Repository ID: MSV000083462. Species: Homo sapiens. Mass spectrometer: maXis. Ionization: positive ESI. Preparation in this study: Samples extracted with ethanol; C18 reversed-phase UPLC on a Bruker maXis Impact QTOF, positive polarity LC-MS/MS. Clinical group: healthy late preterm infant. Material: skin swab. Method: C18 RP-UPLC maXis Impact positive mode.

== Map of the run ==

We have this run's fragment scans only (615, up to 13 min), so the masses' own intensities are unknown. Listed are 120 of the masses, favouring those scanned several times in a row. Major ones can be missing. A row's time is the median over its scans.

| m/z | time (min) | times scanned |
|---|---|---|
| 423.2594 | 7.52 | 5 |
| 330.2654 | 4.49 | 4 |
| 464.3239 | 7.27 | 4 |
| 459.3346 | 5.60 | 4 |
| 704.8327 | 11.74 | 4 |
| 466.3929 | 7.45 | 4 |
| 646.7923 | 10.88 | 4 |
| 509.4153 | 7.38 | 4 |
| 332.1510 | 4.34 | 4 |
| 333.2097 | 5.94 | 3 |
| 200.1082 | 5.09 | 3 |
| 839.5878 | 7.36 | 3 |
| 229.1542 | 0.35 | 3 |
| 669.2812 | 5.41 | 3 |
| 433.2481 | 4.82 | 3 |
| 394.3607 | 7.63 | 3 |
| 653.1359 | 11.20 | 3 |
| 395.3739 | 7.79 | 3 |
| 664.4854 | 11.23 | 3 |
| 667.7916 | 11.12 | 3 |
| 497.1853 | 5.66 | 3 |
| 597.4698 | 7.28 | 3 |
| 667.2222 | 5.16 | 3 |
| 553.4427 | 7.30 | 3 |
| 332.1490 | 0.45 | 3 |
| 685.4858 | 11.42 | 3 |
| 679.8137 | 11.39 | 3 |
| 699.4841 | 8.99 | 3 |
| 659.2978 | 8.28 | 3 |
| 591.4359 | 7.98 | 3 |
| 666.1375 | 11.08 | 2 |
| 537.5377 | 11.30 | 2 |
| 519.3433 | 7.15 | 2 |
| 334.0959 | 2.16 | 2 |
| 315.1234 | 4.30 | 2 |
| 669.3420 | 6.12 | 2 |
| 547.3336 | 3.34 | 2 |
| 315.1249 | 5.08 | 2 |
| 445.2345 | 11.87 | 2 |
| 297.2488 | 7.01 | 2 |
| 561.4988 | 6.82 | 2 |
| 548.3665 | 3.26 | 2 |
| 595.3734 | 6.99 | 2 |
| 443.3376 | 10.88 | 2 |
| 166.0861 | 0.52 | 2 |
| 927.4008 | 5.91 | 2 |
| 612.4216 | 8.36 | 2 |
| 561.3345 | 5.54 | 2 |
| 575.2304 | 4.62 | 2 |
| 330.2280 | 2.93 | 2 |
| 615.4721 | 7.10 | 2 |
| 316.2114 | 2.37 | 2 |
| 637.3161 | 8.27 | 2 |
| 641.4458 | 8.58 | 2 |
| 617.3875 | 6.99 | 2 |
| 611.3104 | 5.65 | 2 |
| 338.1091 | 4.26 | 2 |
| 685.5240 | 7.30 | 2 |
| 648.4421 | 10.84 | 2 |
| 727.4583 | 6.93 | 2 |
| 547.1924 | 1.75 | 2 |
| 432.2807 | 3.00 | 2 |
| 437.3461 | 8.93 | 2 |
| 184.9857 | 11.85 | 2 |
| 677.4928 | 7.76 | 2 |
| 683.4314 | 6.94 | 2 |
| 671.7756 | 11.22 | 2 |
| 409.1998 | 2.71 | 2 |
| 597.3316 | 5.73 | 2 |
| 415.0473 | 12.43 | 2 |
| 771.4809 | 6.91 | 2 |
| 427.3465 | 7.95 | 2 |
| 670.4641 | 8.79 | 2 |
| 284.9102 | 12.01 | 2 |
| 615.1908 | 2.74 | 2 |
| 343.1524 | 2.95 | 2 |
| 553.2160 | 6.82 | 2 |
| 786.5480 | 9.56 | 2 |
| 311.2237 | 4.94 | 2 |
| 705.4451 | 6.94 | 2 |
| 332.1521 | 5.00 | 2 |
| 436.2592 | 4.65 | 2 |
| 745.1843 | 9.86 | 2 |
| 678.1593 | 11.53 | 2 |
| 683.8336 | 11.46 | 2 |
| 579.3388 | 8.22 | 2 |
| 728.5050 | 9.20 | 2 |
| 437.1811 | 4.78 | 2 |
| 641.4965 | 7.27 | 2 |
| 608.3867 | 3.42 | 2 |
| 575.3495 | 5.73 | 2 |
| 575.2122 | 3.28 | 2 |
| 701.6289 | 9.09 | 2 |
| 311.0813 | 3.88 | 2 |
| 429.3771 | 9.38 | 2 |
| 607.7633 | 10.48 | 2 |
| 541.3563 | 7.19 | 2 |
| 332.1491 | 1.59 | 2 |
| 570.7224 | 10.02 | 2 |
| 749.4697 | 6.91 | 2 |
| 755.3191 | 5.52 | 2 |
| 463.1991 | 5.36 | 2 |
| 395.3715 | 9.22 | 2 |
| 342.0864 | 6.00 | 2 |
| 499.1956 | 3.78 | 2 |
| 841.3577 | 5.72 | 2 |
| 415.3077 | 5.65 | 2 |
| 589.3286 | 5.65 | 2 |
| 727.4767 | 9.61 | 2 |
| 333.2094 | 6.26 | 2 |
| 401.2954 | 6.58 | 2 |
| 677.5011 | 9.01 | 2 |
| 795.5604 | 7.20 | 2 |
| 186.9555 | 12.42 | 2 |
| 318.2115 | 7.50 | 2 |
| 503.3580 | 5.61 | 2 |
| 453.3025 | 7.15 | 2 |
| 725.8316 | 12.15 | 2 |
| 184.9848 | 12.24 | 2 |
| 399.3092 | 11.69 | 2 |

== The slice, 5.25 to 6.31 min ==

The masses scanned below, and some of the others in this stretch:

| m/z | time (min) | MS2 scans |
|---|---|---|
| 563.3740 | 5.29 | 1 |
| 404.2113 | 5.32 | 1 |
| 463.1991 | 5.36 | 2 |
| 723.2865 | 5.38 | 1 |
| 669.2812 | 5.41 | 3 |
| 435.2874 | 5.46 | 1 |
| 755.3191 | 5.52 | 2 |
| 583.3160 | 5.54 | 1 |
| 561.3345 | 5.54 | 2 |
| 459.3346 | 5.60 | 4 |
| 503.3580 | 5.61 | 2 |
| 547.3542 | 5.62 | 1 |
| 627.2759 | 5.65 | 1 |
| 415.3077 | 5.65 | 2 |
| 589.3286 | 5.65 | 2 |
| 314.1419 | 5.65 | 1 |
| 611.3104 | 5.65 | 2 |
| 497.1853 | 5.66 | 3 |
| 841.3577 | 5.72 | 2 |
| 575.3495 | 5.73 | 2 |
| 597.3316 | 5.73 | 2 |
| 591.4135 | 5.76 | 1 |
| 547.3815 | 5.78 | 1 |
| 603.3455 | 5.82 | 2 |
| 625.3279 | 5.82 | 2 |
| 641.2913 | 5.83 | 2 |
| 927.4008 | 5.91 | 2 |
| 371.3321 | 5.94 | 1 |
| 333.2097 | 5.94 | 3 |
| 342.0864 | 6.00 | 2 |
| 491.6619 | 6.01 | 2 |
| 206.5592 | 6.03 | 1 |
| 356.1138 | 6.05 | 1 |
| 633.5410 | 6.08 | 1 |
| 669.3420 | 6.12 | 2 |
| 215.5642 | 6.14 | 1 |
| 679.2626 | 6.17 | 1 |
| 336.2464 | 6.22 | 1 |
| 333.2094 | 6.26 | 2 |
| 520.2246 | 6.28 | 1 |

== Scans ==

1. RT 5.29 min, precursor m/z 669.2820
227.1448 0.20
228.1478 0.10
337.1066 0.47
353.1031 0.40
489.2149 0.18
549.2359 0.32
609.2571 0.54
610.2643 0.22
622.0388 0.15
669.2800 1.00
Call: Tentative composition C30H46NaO15+. A better scan would help confirm this.

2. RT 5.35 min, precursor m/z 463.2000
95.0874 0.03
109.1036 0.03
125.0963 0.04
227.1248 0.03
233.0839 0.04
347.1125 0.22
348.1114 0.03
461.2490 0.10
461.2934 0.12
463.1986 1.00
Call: Tentative composition C22H32NaO9+.

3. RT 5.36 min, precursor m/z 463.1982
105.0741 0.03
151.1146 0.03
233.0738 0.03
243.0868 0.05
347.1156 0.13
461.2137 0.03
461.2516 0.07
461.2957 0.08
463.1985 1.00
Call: Tentative composition C22H32NaO9+. A better scan would help confirm this.

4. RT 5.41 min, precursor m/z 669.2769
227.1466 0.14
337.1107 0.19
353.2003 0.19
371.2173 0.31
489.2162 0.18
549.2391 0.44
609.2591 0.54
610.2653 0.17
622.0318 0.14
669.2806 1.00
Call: Ion C30H46NaO15+, likely [M+Na]+ of C30H46O15; structure open.

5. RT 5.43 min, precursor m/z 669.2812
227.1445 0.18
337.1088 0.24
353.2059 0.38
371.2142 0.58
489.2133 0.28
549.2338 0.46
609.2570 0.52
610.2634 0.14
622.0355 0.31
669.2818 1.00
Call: Ion C30H46NaO15+, likely [M+Na]+ of C30H46O15; structure open. A better scan would help confirm this.

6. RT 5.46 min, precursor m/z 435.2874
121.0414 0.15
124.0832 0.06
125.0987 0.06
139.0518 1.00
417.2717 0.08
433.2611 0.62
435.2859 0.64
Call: Ion C24H39N2O5+, likely [M+H]+ of C24H38N2O5; structure open.

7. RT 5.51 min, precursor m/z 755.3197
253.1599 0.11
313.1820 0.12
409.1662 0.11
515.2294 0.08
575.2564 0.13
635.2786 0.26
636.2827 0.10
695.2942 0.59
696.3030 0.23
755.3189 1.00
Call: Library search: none. Tentative formulas, best first: C47H47O9+ 0.09; C30H51N4O18+ 0.09. Neutral losses: C2H4O2 to 695.2942, C6H12O6 to 575.2564.

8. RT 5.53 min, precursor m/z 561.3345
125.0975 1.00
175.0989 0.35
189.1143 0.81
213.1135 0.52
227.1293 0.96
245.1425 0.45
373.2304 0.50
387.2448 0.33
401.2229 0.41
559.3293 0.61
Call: Tentative composition C28H49O11+. A better scan would help confirm this.

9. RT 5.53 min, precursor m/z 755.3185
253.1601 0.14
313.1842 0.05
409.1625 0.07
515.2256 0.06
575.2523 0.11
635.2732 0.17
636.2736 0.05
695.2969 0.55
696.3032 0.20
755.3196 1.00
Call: Tentative composition C34H52NaO17+.

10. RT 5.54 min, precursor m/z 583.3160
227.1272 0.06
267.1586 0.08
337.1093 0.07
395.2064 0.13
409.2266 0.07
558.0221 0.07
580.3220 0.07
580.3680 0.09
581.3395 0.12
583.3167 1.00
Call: Tentative composition C28H48NaO11+. A better scan would help confirm this.

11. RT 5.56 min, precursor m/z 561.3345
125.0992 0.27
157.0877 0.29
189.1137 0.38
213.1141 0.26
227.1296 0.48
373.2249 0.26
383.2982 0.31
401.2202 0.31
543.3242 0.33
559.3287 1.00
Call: Tentative composition C28H49O11+. A better scan would help confirm this.

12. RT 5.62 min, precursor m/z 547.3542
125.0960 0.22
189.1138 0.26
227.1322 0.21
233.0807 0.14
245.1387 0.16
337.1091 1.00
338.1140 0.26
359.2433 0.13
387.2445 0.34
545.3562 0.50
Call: Tentative composition C28H51O10+. A better scan would help confirm this.

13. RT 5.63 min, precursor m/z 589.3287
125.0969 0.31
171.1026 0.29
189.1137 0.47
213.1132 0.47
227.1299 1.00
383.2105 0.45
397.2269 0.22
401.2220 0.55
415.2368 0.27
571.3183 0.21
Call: Tentative composition C29H49O12+. This ion alone may not settle the call.

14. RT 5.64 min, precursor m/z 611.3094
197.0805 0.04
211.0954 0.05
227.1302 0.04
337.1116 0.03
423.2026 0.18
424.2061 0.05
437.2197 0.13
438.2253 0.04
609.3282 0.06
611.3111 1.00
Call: Tentative composition C29H48NaO12+.

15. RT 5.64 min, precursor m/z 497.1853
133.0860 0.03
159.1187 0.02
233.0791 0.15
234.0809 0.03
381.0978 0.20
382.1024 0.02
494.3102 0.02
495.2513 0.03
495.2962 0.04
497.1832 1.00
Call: Ion C25H30NaO9+, likely [M+Na]+ of C25H30O9; structure open. Class: Benzene and substituted derivatives.

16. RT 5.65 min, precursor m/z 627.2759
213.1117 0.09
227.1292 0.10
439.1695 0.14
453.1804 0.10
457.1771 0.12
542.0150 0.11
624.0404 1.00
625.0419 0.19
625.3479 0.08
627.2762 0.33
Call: Tentative composition C29H48KO12+. This ion alone may not settle the call. Much of the strong signal is not assigned to this ion.

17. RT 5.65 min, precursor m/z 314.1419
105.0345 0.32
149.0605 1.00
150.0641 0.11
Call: Tentative composition C18H20NO4+. A better scan would help confirm this.

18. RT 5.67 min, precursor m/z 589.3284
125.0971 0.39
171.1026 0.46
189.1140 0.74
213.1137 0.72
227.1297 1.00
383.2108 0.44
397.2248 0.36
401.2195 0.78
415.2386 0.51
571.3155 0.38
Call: Tentative composition C29H49O12+.

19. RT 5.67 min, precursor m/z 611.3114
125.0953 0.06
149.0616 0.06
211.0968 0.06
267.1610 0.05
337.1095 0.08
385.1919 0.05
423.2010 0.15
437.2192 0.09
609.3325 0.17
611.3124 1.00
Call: Tentative composition C29H48NaO12+. A better scan would help confirm this.

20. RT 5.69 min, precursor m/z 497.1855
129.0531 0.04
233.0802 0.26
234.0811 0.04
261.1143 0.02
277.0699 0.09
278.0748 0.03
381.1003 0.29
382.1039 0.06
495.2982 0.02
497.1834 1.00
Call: Ion C25H30NaO9+, likely [M+Na]+ of C25H30O9; structure open.

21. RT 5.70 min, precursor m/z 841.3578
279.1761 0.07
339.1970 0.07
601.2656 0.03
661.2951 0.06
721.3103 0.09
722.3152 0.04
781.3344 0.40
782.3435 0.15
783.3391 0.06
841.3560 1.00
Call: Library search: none. No confident formula. Neutral losses: C2H4O2 to 781.3344, C6H12O6 to 661.2951.

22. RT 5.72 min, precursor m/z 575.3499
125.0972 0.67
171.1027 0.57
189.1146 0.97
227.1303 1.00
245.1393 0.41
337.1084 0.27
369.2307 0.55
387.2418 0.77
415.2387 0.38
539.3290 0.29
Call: Tentative composition C29H51O11+.

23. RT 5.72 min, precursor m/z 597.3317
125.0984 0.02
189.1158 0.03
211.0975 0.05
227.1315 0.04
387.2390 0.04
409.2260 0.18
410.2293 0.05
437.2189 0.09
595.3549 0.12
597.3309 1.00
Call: Tentative composition C29H50NaO11+.

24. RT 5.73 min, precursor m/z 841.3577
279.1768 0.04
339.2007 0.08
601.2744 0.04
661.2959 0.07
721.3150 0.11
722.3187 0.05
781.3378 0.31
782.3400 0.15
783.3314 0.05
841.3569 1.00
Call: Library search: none. No confident formula. Neutral losses: C2H4O2 to 781.3378, C6H12O6 to 661.2959.

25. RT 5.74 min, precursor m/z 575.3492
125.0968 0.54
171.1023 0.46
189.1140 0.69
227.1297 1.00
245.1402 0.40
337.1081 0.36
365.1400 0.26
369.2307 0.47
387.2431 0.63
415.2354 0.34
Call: Tentative composition C29H51O11+.

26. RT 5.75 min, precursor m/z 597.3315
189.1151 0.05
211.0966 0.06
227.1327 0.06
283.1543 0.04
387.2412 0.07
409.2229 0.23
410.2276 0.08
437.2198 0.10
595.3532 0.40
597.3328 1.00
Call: Tentative composition C29H50NaO11+.

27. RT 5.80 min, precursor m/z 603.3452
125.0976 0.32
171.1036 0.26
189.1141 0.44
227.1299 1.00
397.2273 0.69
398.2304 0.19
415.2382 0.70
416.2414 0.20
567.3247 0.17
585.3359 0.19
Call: Tentative composition C30H51O12+.

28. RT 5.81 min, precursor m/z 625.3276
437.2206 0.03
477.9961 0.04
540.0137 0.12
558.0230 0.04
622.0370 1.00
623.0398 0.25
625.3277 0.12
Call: Tentative composition C30H50NaO12+. A better scan would help confirm this. Much of the strong signal is not assigned to this ion.

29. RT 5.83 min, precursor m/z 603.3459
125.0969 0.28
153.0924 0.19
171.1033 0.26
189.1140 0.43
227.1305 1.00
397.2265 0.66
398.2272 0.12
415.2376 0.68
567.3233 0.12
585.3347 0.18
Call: Tentative composition C30H51O12+.

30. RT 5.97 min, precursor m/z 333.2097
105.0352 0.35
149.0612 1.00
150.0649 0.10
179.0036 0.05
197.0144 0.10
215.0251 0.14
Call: Tentative composition C20H29O4+. This spectrum alone may not be enough to confirm it.

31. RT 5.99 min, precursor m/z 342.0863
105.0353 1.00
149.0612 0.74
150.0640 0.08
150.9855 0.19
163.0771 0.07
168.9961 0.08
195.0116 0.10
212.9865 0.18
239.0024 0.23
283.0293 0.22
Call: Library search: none. Tentative formulas, best first: C10H21N3O6PS+ 0.25; C11H21ClN3O5S+ 0.22.

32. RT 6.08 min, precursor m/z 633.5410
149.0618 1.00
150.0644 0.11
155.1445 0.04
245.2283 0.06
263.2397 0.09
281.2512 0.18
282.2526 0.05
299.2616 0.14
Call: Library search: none. Tentative formulas, best first: C35H73N2O7+ 0.15.

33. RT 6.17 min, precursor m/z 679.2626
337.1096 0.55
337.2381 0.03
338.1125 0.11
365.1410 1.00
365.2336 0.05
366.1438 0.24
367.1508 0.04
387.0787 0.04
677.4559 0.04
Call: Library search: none. Tentative formulas, best first: C33H43O15+ 0.34.

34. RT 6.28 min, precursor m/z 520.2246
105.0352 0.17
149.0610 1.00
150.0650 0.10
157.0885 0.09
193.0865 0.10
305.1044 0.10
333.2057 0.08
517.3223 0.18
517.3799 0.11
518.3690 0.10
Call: Ion C26H34NO10+, likely [M+NH4]+ of C26H30O10; structure open. Class: Benzene and substituted derivatives. A better scan would help confirm this.
Candidates for C26H30O10 [M+NH4]+, with the chance of each:
O=C(CCC(=O)OCCOCCOC(=O)c1ccccc1)OCCOCCOC(=O)c1ccccc1 (in silico): 0.19
none of these: 0.81

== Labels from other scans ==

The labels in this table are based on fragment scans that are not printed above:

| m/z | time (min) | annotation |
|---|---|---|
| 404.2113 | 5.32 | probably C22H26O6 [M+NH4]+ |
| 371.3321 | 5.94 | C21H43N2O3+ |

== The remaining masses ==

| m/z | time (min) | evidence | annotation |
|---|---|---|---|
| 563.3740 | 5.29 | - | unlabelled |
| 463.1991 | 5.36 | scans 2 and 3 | tentatively C22H32NaO9+ |
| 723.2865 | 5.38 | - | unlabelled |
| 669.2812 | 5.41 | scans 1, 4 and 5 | probably C30H46O15 [M+Na]+ |
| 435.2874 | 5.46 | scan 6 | probably C24H38N2O5 [M+H]+ |
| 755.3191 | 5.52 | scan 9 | tentatively C34H52NaO17+ |
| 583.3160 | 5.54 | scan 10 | tentatively C28H48NaO11+ |
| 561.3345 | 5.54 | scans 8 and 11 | tentatively C28H49O11+ |
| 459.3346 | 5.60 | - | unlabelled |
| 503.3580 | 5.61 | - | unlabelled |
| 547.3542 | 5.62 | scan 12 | tentatively C28H51O10+ |
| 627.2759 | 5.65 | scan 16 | tentatively C29H48KO12+ (the spectrum may be mixed) |
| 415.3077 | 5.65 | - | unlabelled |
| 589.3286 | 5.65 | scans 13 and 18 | tentatively C29H49O12+ |
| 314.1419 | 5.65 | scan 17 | tentatively C18H20NO4+ |
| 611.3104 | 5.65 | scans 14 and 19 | tentatively C29H48NaO12+ |
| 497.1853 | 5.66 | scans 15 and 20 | probably C25H30O9 [M+Na]+ |
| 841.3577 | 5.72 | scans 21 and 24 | unlabelled |
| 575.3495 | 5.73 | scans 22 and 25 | tentatively C29H51O11+ |
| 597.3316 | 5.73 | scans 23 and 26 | tentatively C29H50NaO11+ |
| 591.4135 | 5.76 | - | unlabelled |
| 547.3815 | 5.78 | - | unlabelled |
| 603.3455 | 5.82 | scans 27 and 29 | tentatively C30H51O12+ |
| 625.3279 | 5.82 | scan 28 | tentatively C30H50NaO12+ (the spectrum may be mixed) |
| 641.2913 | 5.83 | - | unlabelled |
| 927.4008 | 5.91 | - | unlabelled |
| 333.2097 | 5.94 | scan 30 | tentatively C20H29O4+ |
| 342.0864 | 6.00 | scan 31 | unlabelled |
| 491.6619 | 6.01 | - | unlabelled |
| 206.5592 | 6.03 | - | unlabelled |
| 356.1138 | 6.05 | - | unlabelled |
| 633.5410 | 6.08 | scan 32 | unlabelled |
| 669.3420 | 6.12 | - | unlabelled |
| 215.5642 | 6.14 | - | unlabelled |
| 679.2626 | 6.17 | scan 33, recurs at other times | unlabelled (perhaps background, or a peak's tail) |
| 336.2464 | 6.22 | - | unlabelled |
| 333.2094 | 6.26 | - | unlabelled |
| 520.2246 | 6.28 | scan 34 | probably C26H30O10 [M+NH4]+ |